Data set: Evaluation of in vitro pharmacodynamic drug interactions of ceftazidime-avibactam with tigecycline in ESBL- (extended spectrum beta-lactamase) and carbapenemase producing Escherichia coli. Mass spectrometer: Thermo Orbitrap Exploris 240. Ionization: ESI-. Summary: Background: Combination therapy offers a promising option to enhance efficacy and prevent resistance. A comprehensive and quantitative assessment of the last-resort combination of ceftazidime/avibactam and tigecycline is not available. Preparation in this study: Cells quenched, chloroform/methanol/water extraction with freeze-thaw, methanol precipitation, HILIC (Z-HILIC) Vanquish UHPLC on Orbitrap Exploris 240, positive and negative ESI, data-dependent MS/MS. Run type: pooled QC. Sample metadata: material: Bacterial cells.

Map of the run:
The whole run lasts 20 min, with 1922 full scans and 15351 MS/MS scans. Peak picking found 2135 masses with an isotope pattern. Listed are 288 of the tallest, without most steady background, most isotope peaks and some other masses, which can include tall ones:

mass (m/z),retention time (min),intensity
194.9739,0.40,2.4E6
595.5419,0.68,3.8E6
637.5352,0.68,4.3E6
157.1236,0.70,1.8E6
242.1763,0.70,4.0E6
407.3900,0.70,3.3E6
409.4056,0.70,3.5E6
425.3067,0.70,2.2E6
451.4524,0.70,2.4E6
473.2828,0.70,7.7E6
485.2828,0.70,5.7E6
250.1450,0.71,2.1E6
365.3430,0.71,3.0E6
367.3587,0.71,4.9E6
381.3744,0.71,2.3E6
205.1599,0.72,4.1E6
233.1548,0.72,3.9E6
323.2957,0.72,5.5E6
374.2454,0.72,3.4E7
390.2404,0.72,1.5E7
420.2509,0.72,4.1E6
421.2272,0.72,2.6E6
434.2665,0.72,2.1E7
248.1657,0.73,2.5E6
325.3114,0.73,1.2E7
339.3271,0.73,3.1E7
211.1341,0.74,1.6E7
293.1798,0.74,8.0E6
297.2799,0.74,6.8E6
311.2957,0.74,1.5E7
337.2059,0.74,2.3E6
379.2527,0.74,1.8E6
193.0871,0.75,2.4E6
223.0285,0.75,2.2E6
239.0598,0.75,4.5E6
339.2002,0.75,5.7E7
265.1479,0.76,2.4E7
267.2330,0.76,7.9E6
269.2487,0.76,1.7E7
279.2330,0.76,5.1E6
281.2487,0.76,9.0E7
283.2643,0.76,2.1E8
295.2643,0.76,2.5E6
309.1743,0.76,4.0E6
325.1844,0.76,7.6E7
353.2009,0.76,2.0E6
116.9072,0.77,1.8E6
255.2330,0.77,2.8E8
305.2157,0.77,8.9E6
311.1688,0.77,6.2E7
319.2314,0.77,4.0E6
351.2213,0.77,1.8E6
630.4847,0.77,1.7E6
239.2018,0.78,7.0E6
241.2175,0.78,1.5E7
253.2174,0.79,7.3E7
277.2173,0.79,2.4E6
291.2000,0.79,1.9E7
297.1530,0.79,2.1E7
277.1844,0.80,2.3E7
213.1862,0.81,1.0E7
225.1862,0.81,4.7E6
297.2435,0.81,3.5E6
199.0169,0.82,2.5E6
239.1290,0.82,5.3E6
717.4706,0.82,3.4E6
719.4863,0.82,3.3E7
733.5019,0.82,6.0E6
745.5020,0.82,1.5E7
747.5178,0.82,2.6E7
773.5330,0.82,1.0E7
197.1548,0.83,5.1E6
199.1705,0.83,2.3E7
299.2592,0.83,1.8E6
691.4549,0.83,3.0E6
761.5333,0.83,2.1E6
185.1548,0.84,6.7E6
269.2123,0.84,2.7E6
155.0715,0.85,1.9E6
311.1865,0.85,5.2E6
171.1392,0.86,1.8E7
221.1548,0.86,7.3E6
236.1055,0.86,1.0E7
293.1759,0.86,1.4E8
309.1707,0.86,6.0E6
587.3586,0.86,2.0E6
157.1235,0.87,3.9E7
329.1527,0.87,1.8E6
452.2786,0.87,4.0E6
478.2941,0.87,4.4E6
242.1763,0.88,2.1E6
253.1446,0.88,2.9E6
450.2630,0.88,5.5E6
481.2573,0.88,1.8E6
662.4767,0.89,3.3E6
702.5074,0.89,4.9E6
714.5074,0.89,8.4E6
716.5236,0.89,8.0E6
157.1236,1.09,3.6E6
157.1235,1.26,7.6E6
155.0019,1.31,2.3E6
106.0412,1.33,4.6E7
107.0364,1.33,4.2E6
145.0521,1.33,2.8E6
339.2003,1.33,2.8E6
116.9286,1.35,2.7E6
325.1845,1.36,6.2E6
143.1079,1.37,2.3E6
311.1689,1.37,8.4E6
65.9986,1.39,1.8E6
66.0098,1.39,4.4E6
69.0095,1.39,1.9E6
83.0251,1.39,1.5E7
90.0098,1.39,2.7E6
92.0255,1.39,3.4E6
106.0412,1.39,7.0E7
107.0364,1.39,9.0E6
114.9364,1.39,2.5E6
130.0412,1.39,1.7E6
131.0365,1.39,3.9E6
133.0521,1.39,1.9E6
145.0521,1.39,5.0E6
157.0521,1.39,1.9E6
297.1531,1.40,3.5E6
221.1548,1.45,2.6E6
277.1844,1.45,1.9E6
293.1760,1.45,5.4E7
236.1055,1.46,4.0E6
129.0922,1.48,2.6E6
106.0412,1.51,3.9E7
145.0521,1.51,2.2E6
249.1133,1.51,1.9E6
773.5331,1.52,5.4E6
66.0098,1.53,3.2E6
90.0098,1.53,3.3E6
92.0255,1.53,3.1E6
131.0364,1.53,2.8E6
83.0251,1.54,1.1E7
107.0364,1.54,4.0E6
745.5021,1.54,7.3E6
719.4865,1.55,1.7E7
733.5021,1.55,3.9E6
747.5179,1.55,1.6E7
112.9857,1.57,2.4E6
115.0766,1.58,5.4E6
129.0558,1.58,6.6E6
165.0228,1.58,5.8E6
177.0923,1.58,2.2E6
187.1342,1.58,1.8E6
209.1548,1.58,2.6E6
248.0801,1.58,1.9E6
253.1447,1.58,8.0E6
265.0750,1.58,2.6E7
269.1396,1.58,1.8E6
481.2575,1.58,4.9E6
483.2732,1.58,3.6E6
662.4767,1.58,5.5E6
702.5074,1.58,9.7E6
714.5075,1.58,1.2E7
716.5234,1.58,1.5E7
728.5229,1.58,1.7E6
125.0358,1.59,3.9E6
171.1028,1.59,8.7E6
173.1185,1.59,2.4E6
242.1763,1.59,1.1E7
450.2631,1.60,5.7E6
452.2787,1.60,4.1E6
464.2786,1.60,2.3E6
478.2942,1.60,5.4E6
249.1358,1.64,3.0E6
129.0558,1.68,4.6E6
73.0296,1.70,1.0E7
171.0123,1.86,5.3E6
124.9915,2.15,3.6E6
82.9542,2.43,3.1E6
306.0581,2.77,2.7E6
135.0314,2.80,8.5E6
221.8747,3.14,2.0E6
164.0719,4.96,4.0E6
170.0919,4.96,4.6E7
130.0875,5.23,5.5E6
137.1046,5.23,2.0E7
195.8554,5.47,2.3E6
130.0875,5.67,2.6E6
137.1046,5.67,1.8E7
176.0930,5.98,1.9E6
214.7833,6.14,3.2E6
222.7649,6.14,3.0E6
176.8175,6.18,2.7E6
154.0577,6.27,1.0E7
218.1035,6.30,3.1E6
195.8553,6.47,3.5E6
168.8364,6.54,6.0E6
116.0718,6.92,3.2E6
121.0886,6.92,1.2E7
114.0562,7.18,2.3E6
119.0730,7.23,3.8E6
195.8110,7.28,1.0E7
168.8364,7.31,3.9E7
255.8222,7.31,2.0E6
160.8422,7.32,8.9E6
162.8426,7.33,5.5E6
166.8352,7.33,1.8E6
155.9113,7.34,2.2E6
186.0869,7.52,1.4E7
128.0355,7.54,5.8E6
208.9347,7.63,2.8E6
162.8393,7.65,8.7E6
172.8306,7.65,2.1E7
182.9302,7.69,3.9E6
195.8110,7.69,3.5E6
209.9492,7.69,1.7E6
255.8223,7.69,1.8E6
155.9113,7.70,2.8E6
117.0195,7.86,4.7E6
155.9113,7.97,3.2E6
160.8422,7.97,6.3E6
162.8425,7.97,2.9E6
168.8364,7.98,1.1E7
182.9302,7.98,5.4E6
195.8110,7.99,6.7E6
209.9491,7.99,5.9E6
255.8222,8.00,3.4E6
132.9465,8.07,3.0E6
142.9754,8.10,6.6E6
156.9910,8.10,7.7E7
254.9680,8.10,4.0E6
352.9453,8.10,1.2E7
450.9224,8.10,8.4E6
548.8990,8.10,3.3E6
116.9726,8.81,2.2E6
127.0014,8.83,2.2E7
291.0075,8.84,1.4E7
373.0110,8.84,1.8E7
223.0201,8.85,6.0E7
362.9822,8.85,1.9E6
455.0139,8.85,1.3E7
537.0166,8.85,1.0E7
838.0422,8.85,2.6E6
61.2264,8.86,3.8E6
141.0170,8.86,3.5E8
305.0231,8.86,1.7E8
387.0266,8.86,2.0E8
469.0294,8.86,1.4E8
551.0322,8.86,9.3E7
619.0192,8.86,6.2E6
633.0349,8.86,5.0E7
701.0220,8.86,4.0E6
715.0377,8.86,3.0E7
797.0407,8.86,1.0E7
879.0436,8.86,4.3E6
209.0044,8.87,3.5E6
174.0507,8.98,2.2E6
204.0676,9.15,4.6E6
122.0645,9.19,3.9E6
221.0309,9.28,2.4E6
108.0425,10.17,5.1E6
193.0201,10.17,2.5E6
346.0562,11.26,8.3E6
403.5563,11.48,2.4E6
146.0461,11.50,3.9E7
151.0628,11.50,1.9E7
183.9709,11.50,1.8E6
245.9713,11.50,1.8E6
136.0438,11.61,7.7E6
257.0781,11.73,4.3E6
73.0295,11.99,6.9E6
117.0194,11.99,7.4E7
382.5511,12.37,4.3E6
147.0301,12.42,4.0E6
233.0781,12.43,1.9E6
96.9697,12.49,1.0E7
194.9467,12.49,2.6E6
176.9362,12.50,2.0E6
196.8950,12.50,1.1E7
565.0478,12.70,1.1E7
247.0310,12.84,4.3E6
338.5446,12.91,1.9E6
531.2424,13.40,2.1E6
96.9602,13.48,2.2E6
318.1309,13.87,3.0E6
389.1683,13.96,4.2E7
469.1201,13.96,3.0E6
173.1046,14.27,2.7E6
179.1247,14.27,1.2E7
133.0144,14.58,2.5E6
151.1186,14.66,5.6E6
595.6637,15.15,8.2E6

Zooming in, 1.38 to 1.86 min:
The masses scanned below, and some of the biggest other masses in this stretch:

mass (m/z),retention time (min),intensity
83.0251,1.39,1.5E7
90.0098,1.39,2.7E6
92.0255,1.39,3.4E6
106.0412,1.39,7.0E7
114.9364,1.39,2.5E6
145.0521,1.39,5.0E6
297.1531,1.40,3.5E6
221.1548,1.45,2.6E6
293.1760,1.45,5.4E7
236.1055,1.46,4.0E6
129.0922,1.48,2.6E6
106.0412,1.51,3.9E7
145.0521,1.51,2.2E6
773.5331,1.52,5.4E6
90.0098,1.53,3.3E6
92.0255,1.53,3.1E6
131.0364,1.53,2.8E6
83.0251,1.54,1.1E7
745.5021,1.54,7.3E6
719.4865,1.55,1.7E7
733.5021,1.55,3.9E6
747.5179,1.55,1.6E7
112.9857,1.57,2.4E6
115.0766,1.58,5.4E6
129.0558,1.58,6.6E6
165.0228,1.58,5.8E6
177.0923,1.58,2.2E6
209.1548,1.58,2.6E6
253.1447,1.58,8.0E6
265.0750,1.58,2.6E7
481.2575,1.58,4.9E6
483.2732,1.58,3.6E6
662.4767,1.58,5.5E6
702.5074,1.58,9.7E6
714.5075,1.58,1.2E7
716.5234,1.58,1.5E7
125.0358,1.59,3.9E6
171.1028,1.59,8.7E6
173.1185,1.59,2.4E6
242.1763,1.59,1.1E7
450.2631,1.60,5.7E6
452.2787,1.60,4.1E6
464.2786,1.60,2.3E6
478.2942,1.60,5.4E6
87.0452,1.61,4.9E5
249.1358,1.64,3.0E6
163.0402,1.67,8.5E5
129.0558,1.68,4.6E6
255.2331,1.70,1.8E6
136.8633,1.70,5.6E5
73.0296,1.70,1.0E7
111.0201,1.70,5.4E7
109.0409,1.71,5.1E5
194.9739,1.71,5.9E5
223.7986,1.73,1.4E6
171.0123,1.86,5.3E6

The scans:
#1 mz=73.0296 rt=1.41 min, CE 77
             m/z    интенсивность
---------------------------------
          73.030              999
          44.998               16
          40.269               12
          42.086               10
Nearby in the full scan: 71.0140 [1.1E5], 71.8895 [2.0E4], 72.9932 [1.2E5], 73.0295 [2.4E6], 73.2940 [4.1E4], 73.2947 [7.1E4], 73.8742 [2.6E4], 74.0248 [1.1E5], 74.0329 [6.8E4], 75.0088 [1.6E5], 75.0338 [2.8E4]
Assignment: Ion formula C3H5O2-; adduct and structure open. A better scan would help confirm this.

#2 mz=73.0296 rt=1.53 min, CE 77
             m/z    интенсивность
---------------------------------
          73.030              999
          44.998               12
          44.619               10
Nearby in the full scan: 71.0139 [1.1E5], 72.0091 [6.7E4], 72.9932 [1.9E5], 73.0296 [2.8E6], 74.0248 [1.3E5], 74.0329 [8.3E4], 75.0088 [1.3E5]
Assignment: Ion formula C3H5O2-; adduct and structure open. A better scan would help confirm this. (p = 0.98).
Assigned peaks: 44.998: CHO2-; 73.030: C3H5O2- precursor
Candidates for C3H6O2 [M-H]-, with the chance of each: propionate, CCC(=O)O (14%); Hydroxyacetone, CC(=O)CO (6%); other (80%)

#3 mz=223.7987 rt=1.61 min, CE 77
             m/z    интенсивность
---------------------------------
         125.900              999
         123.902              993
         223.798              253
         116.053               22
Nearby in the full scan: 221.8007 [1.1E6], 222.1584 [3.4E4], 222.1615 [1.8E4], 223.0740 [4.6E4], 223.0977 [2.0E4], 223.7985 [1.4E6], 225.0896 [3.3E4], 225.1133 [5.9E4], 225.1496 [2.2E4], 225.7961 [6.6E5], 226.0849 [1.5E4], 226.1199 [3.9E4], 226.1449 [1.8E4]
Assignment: Likely inorganic or metal-containing ion. A better scan would help confirm this. (p = 0.78)

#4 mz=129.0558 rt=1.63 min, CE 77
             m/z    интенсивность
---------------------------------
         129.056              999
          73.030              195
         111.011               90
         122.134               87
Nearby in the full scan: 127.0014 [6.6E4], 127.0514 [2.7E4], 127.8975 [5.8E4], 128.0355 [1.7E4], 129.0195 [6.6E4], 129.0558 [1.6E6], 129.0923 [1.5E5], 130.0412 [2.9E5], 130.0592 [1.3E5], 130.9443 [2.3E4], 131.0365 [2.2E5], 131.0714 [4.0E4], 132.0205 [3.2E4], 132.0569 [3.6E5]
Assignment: Ion C6H9O3-, likely [M-H]- of C6H10O3; structure open. (p = 0.87).
Assigned peaks: 73.030: C3H5O2-; 129.056: C6H9O3- precursor
Candidates for C6H10O3 [M-H]-, with the chance of each: 2,3-dihydroxy-4-methylcyclopentan-1-one, CC1CC(=O)C(O)C1O (4%); 3-hydroxy-2-methylpent-4-enoic acid, C=CC(O)C(C)C(=O)O (4%); Propionic anhydride, CCC(=O)OC(=O)CC (3%); CC1OCC(=O)C1(C)O (in silico) (3%); other (86%)

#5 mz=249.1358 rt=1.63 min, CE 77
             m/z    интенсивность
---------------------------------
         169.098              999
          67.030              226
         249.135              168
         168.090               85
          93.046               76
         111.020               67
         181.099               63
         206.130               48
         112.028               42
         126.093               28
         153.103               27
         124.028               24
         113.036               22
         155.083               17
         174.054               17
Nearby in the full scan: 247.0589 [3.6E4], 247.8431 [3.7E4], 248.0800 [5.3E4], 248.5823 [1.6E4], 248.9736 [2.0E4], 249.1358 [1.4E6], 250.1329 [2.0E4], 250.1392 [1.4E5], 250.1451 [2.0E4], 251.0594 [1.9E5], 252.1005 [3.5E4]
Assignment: [M-H]- of C12H18N4O2; a weak lead is Cyclo(histidyl-leucyl), CC(C)CC1NC(=O)C(Cc2cnc[nH]2)NC1=O or something close to it. (p = 0.67). Likely class: Carboxylic acids and derivatives.
Assigned peaks: 67.030: C3H3N2-; 93.046: C5H5N2-; 111.020: C4H3N2O2-; 169.098: C8H13N2O2-; 181.099: C9H13N2O2-; 206.130: C11H16N3O-; 249.135: C12H17N4O2- precursor

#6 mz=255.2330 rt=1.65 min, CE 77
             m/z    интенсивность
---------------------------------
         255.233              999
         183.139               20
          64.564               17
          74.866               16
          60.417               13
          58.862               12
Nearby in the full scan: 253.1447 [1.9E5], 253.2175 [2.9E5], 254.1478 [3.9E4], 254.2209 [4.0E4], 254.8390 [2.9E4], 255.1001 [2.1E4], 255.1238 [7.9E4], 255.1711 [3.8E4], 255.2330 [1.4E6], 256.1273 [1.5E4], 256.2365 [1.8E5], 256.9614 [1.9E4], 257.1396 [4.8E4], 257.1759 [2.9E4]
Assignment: Ion formula C16H31O2-; adduct and structure open. A better scan would help confirm this.

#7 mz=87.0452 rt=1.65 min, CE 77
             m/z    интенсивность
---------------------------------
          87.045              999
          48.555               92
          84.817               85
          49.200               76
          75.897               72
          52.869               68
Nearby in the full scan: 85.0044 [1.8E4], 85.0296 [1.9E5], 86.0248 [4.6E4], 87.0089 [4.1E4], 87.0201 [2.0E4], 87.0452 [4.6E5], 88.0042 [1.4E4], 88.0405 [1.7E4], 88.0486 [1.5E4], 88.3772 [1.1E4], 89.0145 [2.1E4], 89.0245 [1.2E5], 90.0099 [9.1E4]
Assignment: Best ion formula, uncertain: C4H7O2-. A better scan would help confirm this.

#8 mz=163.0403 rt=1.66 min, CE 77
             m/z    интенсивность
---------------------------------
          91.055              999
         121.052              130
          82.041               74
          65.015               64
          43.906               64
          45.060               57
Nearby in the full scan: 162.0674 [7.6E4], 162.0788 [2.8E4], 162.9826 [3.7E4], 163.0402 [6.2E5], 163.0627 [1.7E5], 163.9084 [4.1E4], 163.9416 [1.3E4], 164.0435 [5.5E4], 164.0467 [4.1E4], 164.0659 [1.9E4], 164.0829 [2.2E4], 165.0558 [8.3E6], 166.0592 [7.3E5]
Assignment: Tentatively Phenylpyruvic acid, O=C(O)C(=O)Cc1ccccc1 (C9H8O3, [M-H]-). (p = 0.58). Likely class: Benzene and substituted derivatives.
Assigned peaks: 91.055: C7H7-
Candidates for C9H8O3 [M-H]-, with the chance of each: Phenylpyruvic acid, O=C(O)C(=O)Cc1ccccc1 (58%); 3-hydroxy-7-methyl-3H-2-benzofuran-1-one, Cc1cccc2c1C(=O)OC2O (3%); other (39%)

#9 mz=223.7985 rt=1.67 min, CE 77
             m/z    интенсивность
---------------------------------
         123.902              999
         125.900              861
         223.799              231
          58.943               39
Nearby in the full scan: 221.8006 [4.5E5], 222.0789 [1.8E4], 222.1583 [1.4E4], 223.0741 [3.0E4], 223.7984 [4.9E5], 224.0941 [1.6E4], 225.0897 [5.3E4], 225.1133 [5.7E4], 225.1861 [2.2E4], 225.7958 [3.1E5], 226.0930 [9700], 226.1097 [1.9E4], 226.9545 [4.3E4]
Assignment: Likely inorganic or metal-containing ion. A better scan would help confirm this. (p = 0.78)

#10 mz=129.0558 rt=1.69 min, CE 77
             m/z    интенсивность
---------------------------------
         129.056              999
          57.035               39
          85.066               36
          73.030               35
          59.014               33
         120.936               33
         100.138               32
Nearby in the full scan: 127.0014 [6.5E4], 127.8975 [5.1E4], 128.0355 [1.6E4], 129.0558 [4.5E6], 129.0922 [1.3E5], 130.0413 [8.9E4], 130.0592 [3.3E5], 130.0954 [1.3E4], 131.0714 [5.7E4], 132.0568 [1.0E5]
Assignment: Tentatively 4-Acetylbutyric acid, CC(=O)CCCC(=O)O (C6H10O3, [M-H]-). (p = 0.61).
Assigned peaks: 57.035: C3H5O-; 59.014: C2H3O2-; 73.030: C3H5O2-; 85.066: C5H9O-; 129.056: C6H9O3- precursor
Candidates for C6H10O3 [M-H]-, with the chance of each: 4-Acetylbutyric acid, CC(=O)CCCC(=O)O (61%); 4-hydroxy-5,5-dimethyloxolan-2-one, CC1(C)OC(=O)CC1O (5%); other (34%)

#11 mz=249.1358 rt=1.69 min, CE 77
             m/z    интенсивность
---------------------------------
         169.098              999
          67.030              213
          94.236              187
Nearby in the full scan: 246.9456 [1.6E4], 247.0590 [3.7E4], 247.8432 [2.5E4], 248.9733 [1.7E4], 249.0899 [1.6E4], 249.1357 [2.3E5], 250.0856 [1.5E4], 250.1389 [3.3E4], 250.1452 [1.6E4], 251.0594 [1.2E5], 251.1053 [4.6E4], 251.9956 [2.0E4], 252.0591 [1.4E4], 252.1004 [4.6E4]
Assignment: Ion formula C12H17N4O2-; adduct and structure open. (p = 0.97). Likely class: Carboxylic acids and derivatives.
Assigned peaks: 67.030: C3H3N2-; 169.098: C8H13N2O2-

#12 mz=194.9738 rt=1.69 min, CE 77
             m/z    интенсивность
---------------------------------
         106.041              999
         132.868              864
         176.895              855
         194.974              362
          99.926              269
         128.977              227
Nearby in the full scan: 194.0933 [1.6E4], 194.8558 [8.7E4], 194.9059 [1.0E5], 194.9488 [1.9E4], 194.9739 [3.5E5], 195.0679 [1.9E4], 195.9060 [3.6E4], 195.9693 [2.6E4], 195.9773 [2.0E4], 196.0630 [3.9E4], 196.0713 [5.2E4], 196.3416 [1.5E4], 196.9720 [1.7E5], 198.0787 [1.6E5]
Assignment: Likely inorganic or metal-containing ion. (p = 0.80)

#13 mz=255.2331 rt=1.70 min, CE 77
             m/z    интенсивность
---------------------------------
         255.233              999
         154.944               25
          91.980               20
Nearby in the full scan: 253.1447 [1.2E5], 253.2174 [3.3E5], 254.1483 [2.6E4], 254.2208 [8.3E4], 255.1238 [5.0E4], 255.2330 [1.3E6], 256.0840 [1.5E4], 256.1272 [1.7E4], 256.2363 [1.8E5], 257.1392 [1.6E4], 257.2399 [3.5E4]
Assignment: Ion formula C16H31O2-; adduct and structure open. A better scan would help confirm this.

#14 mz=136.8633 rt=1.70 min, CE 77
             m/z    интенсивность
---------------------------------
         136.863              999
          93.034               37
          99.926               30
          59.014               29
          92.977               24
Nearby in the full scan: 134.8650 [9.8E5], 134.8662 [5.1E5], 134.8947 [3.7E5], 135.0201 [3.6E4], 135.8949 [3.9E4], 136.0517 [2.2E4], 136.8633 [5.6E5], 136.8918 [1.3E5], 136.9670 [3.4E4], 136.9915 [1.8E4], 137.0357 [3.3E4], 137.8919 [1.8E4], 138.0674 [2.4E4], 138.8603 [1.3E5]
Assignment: Likely inorganic or metal-containing ion. A better scan would help confirm this. (p = 0.78)

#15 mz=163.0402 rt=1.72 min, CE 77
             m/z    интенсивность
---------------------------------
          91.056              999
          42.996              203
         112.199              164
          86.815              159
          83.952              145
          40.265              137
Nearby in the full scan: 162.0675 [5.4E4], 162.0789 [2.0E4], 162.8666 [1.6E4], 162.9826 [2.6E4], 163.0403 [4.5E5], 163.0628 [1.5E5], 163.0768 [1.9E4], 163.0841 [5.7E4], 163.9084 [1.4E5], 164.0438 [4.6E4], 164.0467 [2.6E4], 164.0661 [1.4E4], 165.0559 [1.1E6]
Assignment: Ion C9H7O3-, likely [M-H]- of C9H8O3; structure open. (p = 0.93).
Assigned peaks: 91.056: C7H7-
Candidates for C9H8O3 [M-H]-, with the chance of each: Phenylpyruvic acid, O=C(O)C(=O)Cc1ccccc1 (36%); 4-oxatricyclo[5.2.1.02,6]dec-1-ene-3,5-dione, O=C1OC(=O)C2C1=C1CCC2C1 (7%); other (57%)

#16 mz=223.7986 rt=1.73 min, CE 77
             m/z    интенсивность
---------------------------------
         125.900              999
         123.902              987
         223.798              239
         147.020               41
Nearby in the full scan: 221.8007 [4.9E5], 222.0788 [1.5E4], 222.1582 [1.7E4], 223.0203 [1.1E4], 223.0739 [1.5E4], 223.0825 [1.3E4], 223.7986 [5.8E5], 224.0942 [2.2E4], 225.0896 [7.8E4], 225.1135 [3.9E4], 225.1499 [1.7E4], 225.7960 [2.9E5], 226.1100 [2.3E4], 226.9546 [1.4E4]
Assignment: Likely inorganic or metal-containing ion. A better scan would help confirm this. (p = 0.78)

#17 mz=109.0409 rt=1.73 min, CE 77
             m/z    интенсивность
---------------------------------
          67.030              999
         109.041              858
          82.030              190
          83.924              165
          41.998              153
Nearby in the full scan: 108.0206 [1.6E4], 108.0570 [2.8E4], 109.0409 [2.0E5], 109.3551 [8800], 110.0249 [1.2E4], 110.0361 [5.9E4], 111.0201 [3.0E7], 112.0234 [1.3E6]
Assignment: Ion C5H5N2O-, likely [M-H]- of C5H6N2O; structure open. (p = 0.99).
Assigned peaks: 41.998: CNO-; 67.030: C3H3N2-; 82.030: C4H4NO-; 109.041: C5H5N2O- precursor
Candidates for C5H6N2O [M-H]-, with the chance of each: N-(1-cyanoethenyl)acetamide, C=C(C#N)NC(C)=O (9%); 1-(1H-pyrazol-4-yl)ethanone, CC(=O)c1cn[nH]c1 (9%); other (82%)

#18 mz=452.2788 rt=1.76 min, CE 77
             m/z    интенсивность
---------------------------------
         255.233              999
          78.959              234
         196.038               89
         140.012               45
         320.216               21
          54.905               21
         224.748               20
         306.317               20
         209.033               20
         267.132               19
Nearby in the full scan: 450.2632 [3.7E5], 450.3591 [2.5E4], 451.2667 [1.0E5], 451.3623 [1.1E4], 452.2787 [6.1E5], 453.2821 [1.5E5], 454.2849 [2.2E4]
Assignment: lysophosphatidylethanolamine; LPE 16:0; C21H44NO7P; [M-H]-.
Assigned peaks: 78.959: O3P-; 140.012: C2H7NO4P-; 196.038: C5H11NO5P-; 255.233: C16H31O2-

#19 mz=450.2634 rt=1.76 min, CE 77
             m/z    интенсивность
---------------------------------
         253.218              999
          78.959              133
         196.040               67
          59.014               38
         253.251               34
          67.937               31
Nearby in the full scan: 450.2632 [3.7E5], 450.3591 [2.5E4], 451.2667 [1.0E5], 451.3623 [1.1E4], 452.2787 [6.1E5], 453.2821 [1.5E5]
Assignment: Lipid: LPE 16:1 (C21H42NO7P, [M-H]-). Double-bond position and branching are not determined.
Assigned peaks: 78.959: O3P-; 253.218: C16H29O2-

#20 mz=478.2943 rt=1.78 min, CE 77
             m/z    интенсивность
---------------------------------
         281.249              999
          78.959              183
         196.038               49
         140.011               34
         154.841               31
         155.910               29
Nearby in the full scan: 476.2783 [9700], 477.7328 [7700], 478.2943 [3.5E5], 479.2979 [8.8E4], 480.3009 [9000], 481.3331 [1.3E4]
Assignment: lysophosphatidylethanolamine; LPE 18:1; C23H46NO7P; [M-H]-.
Assigned peaks: 78.959: O3P-; 196.038: C5H11NO5P-; 281.249: C18H33O2-

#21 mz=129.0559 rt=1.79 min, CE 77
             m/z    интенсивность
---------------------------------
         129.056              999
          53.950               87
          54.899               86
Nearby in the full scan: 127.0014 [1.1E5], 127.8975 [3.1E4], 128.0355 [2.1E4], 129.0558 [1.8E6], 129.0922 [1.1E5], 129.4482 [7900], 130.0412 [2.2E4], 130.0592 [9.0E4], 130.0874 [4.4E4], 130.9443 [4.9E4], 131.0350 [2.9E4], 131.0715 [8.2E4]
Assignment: Ion formula C6H9O3-; adduct and structure open. A better scan would help confirm this.

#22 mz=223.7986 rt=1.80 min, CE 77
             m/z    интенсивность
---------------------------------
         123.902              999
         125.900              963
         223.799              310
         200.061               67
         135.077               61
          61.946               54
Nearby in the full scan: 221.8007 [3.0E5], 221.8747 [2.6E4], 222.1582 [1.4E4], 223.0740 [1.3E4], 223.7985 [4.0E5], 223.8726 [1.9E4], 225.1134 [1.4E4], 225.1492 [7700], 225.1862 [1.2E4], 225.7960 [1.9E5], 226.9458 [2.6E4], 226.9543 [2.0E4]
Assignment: Likely inorganic or metal-containing ion. (p = 0.65)

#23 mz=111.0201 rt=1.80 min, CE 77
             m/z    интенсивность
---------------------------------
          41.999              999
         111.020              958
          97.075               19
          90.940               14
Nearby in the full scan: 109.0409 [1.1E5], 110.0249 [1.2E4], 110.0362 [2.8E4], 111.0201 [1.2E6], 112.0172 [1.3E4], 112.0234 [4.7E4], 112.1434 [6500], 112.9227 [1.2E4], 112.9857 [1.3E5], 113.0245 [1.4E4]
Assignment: Ion formula C4H3N2O2-; adduct and structure open. (p = 1.00).
Assigned peaks: 41.999: CNO-; 111.020: C4H3N2O2- precursor

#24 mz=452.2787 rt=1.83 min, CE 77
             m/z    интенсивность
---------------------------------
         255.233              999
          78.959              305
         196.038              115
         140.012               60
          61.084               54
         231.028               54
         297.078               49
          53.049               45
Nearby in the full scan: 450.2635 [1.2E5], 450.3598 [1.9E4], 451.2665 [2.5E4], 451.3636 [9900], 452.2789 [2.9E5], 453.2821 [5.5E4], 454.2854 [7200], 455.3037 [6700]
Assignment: LPE 16:0, C21H44NO7P, [M-H]-; lysophosphatidylethanolamine by its class-specific fragments. Branching and the place of the chain on the backbone are not determined.
Assigned peaks: 78.959: O3P-; 140.012: C2H7NO4P-; 196.038: C5H11NO5P-; 255.233: C16H31O2-

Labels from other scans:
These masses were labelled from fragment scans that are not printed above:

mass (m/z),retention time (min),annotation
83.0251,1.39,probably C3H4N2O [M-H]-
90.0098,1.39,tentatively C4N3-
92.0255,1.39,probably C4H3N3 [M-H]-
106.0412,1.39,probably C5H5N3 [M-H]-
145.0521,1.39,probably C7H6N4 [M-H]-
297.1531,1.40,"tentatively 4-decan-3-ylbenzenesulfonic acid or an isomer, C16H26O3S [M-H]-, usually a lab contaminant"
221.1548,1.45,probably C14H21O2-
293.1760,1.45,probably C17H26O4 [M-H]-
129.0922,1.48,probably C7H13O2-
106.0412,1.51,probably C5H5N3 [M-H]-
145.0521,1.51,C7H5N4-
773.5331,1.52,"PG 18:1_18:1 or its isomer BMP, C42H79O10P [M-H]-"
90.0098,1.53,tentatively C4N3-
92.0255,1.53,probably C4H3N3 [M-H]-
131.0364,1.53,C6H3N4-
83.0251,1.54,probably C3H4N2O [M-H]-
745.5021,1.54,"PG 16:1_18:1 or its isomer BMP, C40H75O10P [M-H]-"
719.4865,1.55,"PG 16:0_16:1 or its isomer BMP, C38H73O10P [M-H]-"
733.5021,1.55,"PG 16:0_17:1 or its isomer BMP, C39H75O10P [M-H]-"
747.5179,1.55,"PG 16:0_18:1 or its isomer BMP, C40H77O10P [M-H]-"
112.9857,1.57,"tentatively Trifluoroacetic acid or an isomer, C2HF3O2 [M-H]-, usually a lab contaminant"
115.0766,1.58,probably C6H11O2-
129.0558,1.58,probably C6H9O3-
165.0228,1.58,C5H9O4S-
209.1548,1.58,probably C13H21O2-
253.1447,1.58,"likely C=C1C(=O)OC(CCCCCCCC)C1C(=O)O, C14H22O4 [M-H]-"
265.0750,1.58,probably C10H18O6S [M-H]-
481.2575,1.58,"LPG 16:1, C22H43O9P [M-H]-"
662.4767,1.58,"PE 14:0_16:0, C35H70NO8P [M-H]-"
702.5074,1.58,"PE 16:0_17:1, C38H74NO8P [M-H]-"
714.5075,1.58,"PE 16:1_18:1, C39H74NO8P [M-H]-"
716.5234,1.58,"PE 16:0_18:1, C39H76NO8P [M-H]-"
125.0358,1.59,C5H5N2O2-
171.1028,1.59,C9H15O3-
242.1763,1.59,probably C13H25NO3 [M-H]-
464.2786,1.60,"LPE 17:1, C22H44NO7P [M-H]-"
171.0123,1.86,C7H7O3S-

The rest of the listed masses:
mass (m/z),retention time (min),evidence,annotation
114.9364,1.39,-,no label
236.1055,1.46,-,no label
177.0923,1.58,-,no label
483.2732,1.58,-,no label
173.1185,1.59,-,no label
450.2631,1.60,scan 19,"LPE 16:1, C21H42NO7P [M-H]-"
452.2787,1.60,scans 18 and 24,"LPE 16:0, C21H44NO7P [M-H]-"
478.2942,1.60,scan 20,"LPE 18:1, C23H46NO7P [M-H]-"
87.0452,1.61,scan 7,tentatively C4H7O2-
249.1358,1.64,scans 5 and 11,"tentatively Cyclo(histidyl-leucyl) or an isomer, C12H18N4O2 [M-H]-"
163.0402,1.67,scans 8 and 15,"tentatively Phenylpyruvic acid, C9H8O3 [M-H]-"
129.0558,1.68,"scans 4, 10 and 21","tentatively 4-Acetylbutyric acid, C6H10O3 [M-H]-"
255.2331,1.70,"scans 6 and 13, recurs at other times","probably C16H31O2- (perhaps background, or a peak's tail)"
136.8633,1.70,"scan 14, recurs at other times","probably an inorganic or metal-containing ion (perhaps background, or a peak's tail)"
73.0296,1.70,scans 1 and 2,probably C3H5O2-
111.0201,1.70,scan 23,C4H3N2O2-
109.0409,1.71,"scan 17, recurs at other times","probably C5H6N2O [M-H]- (perhaps background, or a peak's tail)"
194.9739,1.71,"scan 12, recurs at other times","probably an inorganic or metal-containing ion (perhaps background, or a peak's tail)"
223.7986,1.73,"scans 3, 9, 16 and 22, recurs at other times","probably an inorganic or metal-containing ion (perhaps background, or a peak's tail)"